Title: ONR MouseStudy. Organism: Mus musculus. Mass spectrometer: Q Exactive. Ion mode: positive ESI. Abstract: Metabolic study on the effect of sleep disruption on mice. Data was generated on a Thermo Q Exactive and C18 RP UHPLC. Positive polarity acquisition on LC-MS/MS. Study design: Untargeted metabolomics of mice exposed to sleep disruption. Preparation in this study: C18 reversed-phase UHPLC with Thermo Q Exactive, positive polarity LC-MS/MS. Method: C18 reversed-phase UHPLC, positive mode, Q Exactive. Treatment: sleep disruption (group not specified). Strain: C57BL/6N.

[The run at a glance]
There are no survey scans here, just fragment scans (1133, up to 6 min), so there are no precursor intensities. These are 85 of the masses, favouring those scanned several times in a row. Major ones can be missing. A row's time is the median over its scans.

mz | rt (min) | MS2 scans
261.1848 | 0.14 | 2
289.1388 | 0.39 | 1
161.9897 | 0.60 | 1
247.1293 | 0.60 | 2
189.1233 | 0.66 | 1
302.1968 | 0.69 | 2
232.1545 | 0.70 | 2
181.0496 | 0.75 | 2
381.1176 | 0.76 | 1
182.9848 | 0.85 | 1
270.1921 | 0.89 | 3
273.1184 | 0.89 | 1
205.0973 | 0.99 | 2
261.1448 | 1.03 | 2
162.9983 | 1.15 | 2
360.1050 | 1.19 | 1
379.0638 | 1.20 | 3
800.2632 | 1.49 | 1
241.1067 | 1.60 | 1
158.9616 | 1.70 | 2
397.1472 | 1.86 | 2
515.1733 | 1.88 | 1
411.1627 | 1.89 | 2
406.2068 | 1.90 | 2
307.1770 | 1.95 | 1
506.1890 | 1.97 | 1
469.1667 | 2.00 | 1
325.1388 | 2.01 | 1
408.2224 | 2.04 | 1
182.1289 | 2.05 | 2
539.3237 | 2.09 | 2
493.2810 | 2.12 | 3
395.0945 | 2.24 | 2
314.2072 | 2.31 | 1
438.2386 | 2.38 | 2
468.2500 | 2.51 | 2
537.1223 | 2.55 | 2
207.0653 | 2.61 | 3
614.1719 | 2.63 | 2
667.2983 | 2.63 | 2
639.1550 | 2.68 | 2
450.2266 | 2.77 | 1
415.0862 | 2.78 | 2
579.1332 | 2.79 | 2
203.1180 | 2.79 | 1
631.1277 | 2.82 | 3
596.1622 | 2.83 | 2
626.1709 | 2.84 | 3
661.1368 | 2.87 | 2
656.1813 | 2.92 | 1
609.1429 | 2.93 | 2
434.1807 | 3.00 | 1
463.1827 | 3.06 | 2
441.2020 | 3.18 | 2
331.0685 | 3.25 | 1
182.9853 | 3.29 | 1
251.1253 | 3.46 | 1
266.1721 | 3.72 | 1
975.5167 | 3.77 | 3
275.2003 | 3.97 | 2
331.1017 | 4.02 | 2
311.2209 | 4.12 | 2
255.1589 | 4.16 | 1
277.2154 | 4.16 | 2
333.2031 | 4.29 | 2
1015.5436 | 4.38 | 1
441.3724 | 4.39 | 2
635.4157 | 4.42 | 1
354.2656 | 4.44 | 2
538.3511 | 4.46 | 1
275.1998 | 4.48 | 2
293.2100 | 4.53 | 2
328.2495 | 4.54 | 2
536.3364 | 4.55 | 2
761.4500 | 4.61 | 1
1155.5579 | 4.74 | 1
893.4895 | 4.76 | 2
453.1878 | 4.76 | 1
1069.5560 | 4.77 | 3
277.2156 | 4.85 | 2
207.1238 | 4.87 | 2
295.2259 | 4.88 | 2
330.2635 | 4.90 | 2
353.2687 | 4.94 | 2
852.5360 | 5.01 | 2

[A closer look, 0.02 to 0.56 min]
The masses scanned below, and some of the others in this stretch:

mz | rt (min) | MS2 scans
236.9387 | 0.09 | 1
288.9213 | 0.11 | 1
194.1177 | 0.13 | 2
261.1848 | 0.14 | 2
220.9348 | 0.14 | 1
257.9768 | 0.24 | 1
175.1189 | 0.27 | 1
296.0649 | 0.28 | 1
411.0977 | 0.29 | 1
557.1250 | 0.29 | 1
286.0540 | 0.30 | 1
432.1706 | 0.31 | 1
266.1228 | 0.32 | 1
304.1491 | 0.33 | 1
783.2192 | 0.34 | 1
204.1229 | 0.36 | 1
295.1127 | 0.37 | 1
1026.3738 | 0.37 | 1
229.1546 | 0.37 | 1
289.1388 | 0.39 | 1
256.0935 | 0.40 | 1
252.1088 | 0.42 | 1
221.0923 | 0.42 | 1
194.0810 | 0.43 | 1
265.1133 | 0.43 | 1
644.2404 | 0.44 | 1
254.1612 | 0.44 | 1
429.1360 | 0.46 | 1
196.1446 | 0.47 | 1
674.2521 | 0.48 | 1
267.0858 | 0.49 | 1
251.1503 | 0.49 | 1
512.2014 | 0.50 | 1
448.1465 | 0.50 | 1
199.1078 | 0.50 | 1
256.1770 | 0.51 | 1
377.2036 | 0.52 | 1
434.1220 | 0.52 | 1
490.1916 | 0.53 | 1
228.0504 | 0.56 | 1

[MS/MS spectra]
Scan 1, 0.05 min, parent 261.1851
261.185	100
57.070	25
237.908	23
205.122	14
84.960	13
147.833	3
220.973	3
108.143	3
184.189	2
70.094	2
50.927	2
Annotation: Best ion formula, uncertain: C17H25O2+. This scan alone may not settle the call.

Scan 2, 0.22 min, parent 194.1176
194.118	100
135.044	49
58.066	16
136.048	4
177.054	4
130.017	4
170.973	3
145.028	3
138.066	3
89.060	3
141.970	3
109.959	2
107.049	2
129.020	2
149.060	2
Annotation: Ion C11H16NO2+, likely [M+H]+ of C11H15NO2; structure open. This scan alone may not settle the call.
Possible structures for C11H15NO2 [M+H]+ (probability): Butyl 4-aminobenzoate, CCCCOC(=O)c1ccc(N)cc1 0.08; CNC(C)Cc1cccc(C(=O)O)c1 (in silico) 0.03; not listed 0.89
Peaks: 194.118 = C11H16NO2+ precursor; 135.044 = C8H7O2+ (loss of C3H9N); 107.049 = C7H7O+ (loss of C4H9NO); 58.066 = C3H8N+ (loss of C8H8O2)

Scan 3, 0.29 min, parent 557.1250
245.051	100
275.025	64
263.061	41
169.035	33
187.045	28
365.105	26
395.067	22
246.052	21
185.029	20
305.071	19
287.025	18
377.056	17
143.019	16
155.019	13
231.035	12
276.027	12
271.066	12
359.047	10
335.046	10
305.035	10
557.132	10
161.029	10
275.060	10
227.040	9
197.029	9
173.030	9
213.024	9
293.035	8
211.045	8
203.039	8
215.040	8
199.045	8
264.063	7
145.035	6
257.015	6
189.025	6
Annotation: Tentative formulas, best first: C22H25N2O15+ 0.28.

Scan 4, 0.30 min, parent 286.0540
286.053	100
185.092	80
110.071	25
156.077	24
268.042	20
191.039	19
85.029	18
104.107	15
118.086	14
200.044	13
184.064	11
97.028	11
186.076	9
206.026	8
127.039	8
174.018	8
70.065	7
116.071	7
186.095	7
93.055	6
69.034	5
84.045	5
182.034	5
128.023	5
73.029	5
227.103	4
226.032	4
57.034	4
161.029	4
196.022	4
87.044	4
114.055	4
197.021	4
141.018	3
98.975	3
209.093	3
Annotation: Small ions: 118.086 C5H12NO2+, 116.071 C5H10NO2+, 93.055 C3H9O3+, 85.029 C4H5O2+, 84.045 C4H6NO+, 73.029 C3H5O2+, 70.065 C4H8N+, 69.034 C4H5O+, 57.034 C3H5O+.

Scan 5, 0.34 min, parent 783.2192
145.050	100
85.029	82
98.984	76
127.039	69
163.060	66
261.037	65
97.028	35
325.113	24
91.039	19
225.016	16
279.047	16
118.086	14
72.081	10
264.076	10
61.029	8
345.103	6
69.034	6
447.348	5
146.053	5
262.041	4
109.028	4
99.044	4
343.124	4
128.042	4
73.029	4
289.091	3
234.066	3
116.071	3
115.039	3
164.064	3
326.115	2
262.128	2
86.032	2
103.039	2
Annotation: Small ions: 118.086 C5H12NO2+, 91.039 C3H7O3+, 85.029 C4H5O2+, 72.081 C4H10N+, 69.034 C4H5O+, 61.029 C2H5O2+.

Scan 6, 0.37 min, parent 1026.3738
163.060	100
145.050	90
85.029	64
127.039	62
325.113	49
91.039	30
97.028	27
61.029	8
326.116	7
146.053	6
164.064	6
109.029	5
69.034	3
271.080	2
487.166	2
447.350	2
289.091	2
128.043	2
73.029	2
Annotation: Small ions: 109.029 C6H5O2+, 91.039 C3H7O3+, 85.029 C4H5O2+, 61.029 C2H5O2+.

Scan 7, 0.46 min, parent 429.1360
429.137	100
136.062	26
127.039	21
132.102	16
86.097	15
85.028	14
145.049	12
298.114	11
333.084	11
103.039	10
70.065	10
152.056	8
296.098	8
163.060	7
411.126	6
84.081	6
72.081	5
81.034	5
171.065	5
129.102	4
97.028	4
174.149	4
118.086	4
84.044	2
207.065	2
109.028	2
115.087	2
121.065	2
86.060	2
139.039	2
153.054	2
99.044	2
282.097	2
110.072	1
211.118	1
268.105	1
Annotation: Losses from the precursor: H2O to 411.126. Small ions: 132.102 C6H14NO2+, 121.065 C8H9O+, 118.086 C5H12NO2+, 115.087 C5H11N2O+, 103.039 C4H7O3+, 86.097 C5H12N+, 86.060 C4H8NO+, 85.028 C4H5O2+, 84.081 C5H10N+, 84.044 C4H6NO+, 72.081 C4H10N+, 70.065 C4H8N+. Tentative formulas, best first: C15H21N6O9+ 0.38.

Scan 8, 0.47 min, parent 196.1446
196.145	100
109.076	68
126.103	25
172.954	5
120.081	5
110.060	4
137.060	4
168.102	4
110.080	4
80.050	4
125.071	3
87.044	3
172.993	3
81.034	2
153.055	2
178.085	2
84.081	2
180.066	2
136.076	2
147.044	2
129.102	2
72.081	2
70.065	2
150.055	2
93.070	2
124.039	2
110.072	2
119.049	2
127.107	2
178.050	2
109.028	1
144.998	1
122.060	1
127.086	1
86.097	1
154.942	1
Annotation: Best ion formula, uncertain: C10H18N3O+.
Peaks: 196.145 = C10H18N3O+ precursor; 126.103 = C6H12N3+ (loss of C4H6O); 125.071 = C6H9N2O+ (loss of C4H9N); 120.081 = C8H10N+ (loss of C2H8N2O); 110.060 = C6H8NO+ (loss of C4H10N2); 109.076 = C6H9N2+ (loss of C4H9NO); 80.050 = C5H6N+ (loss of C5H12N2O)

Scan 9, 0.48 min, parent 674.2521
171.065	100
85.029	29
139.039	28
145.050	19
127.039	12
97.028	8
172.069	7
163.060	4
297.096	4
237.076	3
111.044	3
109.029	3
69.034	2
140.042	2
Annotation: Ion C26H44NO19+, likely [M+NH4]+ of C26H40O19; structure open.
Peaks: 297.096 = C14H17O7+; 171.065 = C8H11O4+; 163.060 = C6H11O5+; 145.050 = C6H9O4+; 139.039 = C7H7O3+; 127.039 = C6H7O3+; 97.028 = C5H5O2+; 85.029 = C4H5O2+

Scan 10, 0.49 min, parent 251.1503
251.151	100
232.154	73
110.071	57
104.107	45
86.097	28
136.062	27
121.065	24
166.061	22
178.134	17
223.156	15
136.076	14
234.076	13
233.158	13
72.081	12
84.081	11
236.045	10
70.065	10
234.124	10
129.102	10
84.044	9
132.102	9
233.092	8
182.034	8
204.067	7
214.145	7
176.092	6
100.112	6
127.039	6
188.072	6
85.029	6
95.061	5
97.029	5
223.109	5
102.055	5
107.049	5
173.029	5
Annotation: Best ion formula, uncertain: C12H19N4O2+. This scan alone may not settle the call.
Peaks: 251.151 = C12H19N4O2+ precursor; 234.124 = C12H16N3O2+ (loss of NH3); 223.156 = C11H19N4O+ (loss of CO); 178.134 = C10H16N3+ (loss of C2H3NO2); 166.061 = C7H8N3O2+ (loss of C5H11N); 136.076 = C8H10NO+ (loss of C4H9N3O); 132.102 = C6H14NO2+ (loss of C6H5N3); 129.102 = C6H13N2O+ (loss of C6H6N2O); 121.065 = C8H9O+ (loss of C4H10N4O); 110.071 = C5H8N3+ (loss of C7H11NO2); 107.049 = C7H7O+ (loss of C5H12N4O); 104.107 = C5H14NO+ (loss of C7H5N3O); 102.055 = C4H8NO2+ (loss of C8H11N3); 100.112 = C6H14N+ (loss of C6H5N3O2); 97.029 = C5H5O2+ (loss of C7H14N4); 95.061 = C5H7N2+ (loss of C7H12N2O2); 86.097 = C5H12N+ (loss of C7H7N3O2); 85.029 = C4H5O2+ (loss of C8H14N4); 84.081 = C5H10N+ (loss of C7H9N3O2); 84.044 = C4H6NO+ (loss of C8H13N3O); 72.081 = C4H10N+ (loss of C8H9N3O2); 70.065 = C4H8N+ (loss of C8H11N3O2)

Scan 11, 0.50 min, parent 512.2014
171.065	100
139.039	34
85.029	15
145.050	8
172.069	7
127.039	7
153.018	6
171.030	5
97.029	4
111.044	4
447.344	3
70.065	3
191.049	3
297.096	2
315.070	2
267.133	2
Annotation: Ion C20H34NO14+, likely [M+NH4]+ of C20H30O14; structure open.
Peaks: 171.065 = C8H11O4+; 153.018 = C7H5O4+; 145.050 = C6H9O4+; 139.039 = C7H7O3+; 127.039 = C6H7O3+; 111.044 = C6H7O2+; 97.029 = C5H5O2+; 85.029 = C4H5O2+

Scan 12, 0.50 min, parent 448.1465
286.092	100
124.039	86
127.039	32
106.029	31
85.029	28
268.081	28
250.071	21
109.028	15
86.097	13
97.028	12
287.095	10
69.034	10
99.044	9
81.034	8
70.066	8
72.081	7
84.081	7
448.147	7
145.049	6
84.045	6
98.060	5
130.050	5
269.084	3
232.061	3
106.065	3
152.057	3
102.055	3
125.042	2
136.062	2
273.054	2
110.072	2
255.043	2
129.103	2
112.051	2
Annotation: Ion C18H26NO12+, likely [M+H]+ of C18H25NO12; structure open.
Possible structures for C18H25NO12 [M+H]+ (probability): O=C(OCC1OC(OC2(CO)OC(CO)C(O)C2O)C(O)C(O)C1O)c1cccnc1 (in silico) 0.16; O=C(OCC1OC(OC2OC(CO)C(O)C(O)C2O)C(O)C(O)C1O)c1cccnc1 (in silico) 0.05; not listed 0.79
Peaks: 448.147 = C18H26NO12+ precursor; 286.092 = C12H16NO7+ (loss of C6H10O5); 268.081 = C12H14NO6+ (loss of C6H12O6); 250.071 = C12H12NO5+ (loss of C6H14O7); 145.049 = C6H9O4+; 130.050 = C5H8NO3+; 127.039 = C6H7O3+; 124.039 = C6H6NO2+; 109.028 = C6H5O2+; 106.029 = C6H4NO+; 99.044 = C5H7O2+; 98.060 = C5H8NO+; 97.028 = C5H5O2+; 86.097 = C5H12N+; 85.029 = C4H5O2+; 84.081 = C5H10N+; 84.045 = C4H6NO+; 81.034 = C5H5O+; 72.081 = C4H10N+; 70.066 = C4H8N+; 69.034 = C4H5O+

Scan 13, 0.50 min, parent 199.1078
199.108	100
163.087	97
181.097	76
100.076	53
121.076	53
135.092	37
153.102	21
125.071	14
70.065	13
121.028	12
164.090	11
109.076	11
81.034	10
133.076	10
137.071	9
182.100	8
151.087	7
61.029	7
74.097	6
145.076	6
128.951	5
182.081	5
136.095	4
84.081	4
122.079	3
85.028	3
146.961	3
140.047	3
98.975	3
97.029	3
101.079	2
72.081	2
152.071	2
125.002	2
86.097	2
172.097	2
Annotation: Ion C9H15N2O3+, likely [M+H]+ of C9H14N2O3; structure open. Class: Diazines.
Possible structures for C9H14N2O3 [M+H]+ (probability): 2-Methyl-3-(2',3',4'-trihydroxybutyl)pyrazine, Cc1nccnc1CC(O)C(O)CO 0.26; 4-(6-methylpyrazin-2-yl)butane-1,2,3-triol, Cc1cncc(CC(O)C(O)CO)n1 0.22; not listed 0.52
Peaks: 199.108 = C9H15N2O3+ precursor; 182.081 = C9H12NO3+ (loss of NH3); 181.097 = C9H13N2O2+ (loss of H2O); 163.087 = C9H11N2O+ (loss of 2 H2O); 153.102 = C8H13N2O+ (loss of CH2O2); 151.087 = C8H11N2O+ (loss of CH4O2); 145.076 = C9H9N2+ (loss of 3 H2O); 137.071 = C7H9N2O+ (loss of C2H6O2); 135.092 = C8H11N2+ (loss of CH2O2 + H2O); 133.076 = C8H9N2+; 125.071 = C6H9N2O+ (loss of C3H6O2); 121.076 = C7H9N2+ (loss of C2H6O3); 121.028 = C7H5O2+; 109.076 = C6H9N2+ (loss of C3H6O3); 100.076 = C5H10NO+ (loss of C4H5NO2); 81.034 = C5H5O+ (loss of C4H10N2O2); 74.097 = C4H12N+ (loss of C5H3NO3); 70.065 = C4H8N+ (loss of C5H7NO3); 61.029 = C2H5O2+ (loss of C7H10N2O)

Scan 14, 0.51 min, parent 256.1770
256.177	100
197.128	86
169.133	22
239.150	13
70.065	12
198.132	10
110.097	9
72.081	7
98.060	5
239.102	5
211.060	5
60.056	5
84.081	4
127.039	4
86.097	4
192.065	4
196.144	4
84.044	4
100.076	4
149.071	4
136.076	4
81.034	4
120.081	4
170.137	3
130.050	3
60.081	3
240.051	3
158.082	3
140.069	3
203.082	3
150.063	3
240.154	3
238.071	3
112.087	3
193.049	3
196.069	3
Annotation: Ion C11H22N5O2+, likely [M+H]+ of C11H21N5O2; structure open.
Possible structures for C11H21N5O2 [M+H]+ (probability): CC(C)C1NC(=O)C(CCCNC(=N)N)NC1=O (in silico) 0.18; not listed 0.82
Peaks: 256.177 = C11H22N5O2+ precursor; 239.150 = C11H19N4O2+ (loss of NH3); 197.128 = C10H17N2O2+ (loss of CH5N3); 196.144 = C10H18N3O+ (loss of CH4N2O); 169.133 = C9H17N2O+ (loss of C2H5N3O); 149.071 = C8H9N2O+; 136.076 = C8H10NO+ (loss of C3H12N4O); 120.081 = C8H10N+ (loss of C3H12N4O2); 110.097 = C7H12N+ (loss of C4H10N4O2); 100.076 = C5H10NO+ (loss of C6H12N4O); 98.060 = C5H8NO+ (loss of C6H14N4O); 86.097 = C5H12N+ (loss of C6H10N4O2); 84.081 = C5H10N+ (loss of C6H12N4O2); 84.044 = C4H6NO+ (loss of C7H16N4O); 81.034 = C5H5O+ (loss of C6H17N5O); 72.081 = C4H10N+ (loss of C7H12N4O2); 70.065 = C4H8N+ (loss of C7H14N4O2)

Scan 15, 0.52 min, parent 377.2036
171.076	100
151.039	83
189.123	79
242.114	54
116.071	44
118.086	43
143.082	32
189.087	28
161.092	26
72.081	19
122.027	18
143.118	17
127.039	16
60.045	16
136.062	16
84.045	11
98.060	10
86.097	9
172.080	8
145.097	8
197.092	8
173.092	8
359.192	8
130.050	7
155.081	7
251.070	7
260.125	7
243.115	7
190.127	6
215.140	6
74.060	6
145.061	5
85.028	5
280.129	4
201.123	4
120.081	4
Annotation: Ion C15H29N4O7+, likely [M+H]+ of C15H28N4O7; structure open.
Possible structures for C15H28N4O7 [M+H]+ (probability): CC(NC(=O)C(NC(=O)C(N)CO)C(C)O)C(=O)NC(C(=O)O)C(C)C (in silico) 0.17; not listed 0.83
Peaks: 359.192 = C15H27N4O6+ (loss of H2O); 280.129 = C13H18N3O4+; 260.125 = C10H18N3O5+ (loss of C5H11NO2); 242.114 = C10H16N3O4+ (loss of C5H13NO3); 215.140 = C10H19N2O3+ (loss of C5H10N2O4); 201.123 = C9H17N2O3+ (loss of C6H12N2O4); 197.092 = C9H13N2O3+ (loss of C6H16N2O4); 189.123 = C8H17N2O3+ (loss of C7H12N2O4); 189.087 = C7H13N2O4+ (loss of C8H16N2O3); 173.092 = C7H13N2O3+; 171.076 = C7H11N2O3+; 161.092 = C6H13N2O3+; 155.081 = C7H11N2O2+; 151.039 = C8H7O3+; 145.097 = C6H13N2O2+; 145.061 = C5H9N2O3+; 143.118 = C7H15N2O+; 143.082 = C6H11N2O2+; 130.050 = C5H8NO3+; 127.039 = C6H7O3+; 118.086 = C5H12NO2+; 116.071 = C5H10NO2+; 98.060 = C5H8NO+; 86.097 = C5H12N+; 85.028 = C4H5O2+; 84.045 = C4H6NO+; 74.060 = C3H8NO+; 72.081 = C4H10N+; 60.045 = C2H6NO+

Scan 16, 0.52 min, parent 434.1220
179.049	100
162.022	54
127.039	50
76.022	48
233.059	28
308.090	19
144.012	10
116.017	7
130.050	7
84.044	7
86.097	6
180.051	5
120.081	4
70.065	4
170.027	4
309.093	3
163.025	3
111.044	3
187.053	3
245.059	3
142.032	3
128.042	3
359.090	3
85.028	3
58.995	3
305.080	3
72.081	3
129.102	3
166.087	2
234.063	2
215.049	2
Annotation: Ion C16H24N3O9S+, likely [M+H]+ of C16H23N3O9S; structure open. Class: Carboxylic acids and derivatives.
Peaks: 308.090 = C10H18N3O6S+ (loss of C6H6O3); 162.022 = C5H8NO3S+; 144.012 = C5H6NO2S+; 130.050 = C5H8NO3+; 127.039 = C6H7O3+; 116.017 = C4H6NOS+; 86.097 = C5H12N+; 84.044 = C4H6NO+; 76.022 = C2H6NS+

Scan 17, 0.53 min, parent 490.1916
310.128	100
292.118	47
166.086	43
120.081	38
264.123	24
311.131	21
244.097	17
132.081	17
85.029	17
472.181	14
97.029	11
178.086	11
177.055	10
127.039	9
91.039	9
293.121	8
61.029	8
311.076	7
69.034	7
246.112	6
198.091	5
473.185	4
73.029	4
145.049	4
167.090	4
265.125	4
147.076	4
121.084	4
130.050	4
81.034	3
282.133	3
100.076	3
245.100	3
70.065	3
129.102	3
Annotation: Ion formula C21H32NO12+; adduct and structure open. Class: Carboxylic acids and derivatives.
Peaks: 472.181 = C21H30NO11+ (loss of H2O); 311.076 = C14H15O8+ (loss of C7H17NO4); 310.128 = C15H20NO6+ (loss of C6H12O6); 292.118 = C15H18NO5+ (loss of C6H14O7); 264.123 = C14H18NO4+; 246.112 = C14H16NO3+; 244.097 = C14H14NO3+; 198.091 = C13H12NO+; 178.086 = C10H12NO2+; 177.055 = C10H9O3+; 166.086 = C9H12NO2+; 145.049 = C6H9O4+; 132.081 = C9H10N+; 127.039 = C6H7O3+; 120.081 = C8H10N+; 97.029 = C5H5O2+; 91.039 = C3H7O3+; 85.029 = C4H5O2+; 73.029 = C3H5O2+; 69.034 = C4H5O+; 61.029 = C2H5O2+

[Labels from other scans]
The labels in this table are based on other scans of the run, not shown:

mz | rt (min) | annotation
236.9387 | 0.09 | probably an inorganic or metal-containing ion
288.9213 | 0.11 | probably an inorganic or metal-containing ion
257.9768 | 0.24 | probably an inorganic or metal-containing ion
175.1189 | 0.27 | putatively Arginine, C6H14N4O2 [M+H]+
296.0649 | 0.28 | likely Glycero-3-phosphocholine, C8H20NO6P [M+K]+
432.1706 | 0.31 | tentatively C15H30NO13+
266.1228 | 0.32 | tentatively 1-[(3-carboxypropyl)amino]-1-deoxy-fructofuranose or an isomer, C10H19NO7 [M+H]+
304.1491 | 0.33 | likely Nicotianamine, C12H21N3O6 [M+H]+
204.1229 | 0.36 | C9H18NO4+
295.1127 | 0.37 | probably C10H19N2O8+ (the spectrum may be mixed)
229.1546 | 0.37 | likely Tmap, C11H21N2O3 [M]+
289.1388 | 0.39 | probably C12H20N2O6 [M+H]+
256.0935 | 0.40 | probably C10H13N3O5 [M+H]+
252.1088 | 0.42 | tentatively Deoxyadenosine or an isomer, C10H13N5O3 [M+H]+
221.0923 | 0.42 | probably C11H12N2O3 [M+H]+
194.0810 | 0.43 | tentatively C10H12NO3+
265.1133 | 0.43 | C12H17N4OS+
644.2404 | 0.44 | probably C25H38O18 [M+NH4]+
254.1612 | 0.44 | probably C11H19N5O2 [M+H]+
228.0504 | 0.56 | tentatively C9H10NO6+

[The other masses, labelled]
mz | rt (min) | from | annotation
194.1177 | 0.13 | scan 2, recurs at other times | probably C11H15NO2 [M+H]+ (perhaps background, or a peak's tail)
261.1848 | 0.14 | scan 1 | tentatively C17H25O2+
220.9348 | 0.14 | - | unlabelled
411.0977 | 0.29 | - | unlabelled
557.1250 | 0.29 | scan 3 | unlabelled
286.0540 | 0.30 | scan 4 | unlabelled
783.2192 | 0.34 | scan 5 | unlabelled
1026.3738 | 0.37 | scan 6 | unlabelled
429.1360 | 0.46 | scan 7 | unlabelled
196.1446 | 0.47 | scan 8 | tentatively C10H18N3O+
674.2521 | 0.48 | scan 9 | probably C26H40O19 [M+NH4]+
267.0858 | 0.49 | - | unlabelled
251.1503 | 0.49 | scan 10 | tentatively C12H19N4O2+
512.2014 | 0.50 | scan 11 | probably C20H30O14 [M+NH4]+
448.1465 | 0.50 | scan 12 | probably C18H25NO12 [M+H]+
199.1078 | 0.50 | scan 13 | probably C9H14N2O3 [M+H]+
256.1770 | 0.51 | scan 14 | probably C11H21N5O2 [M+H]+
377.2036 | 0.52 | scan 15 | probably C15H28N4O7 [M+H]+
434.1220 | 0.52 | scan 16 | probably C16H23N3O9S [M+H]+
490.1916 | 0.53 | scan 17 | C21H32NO12+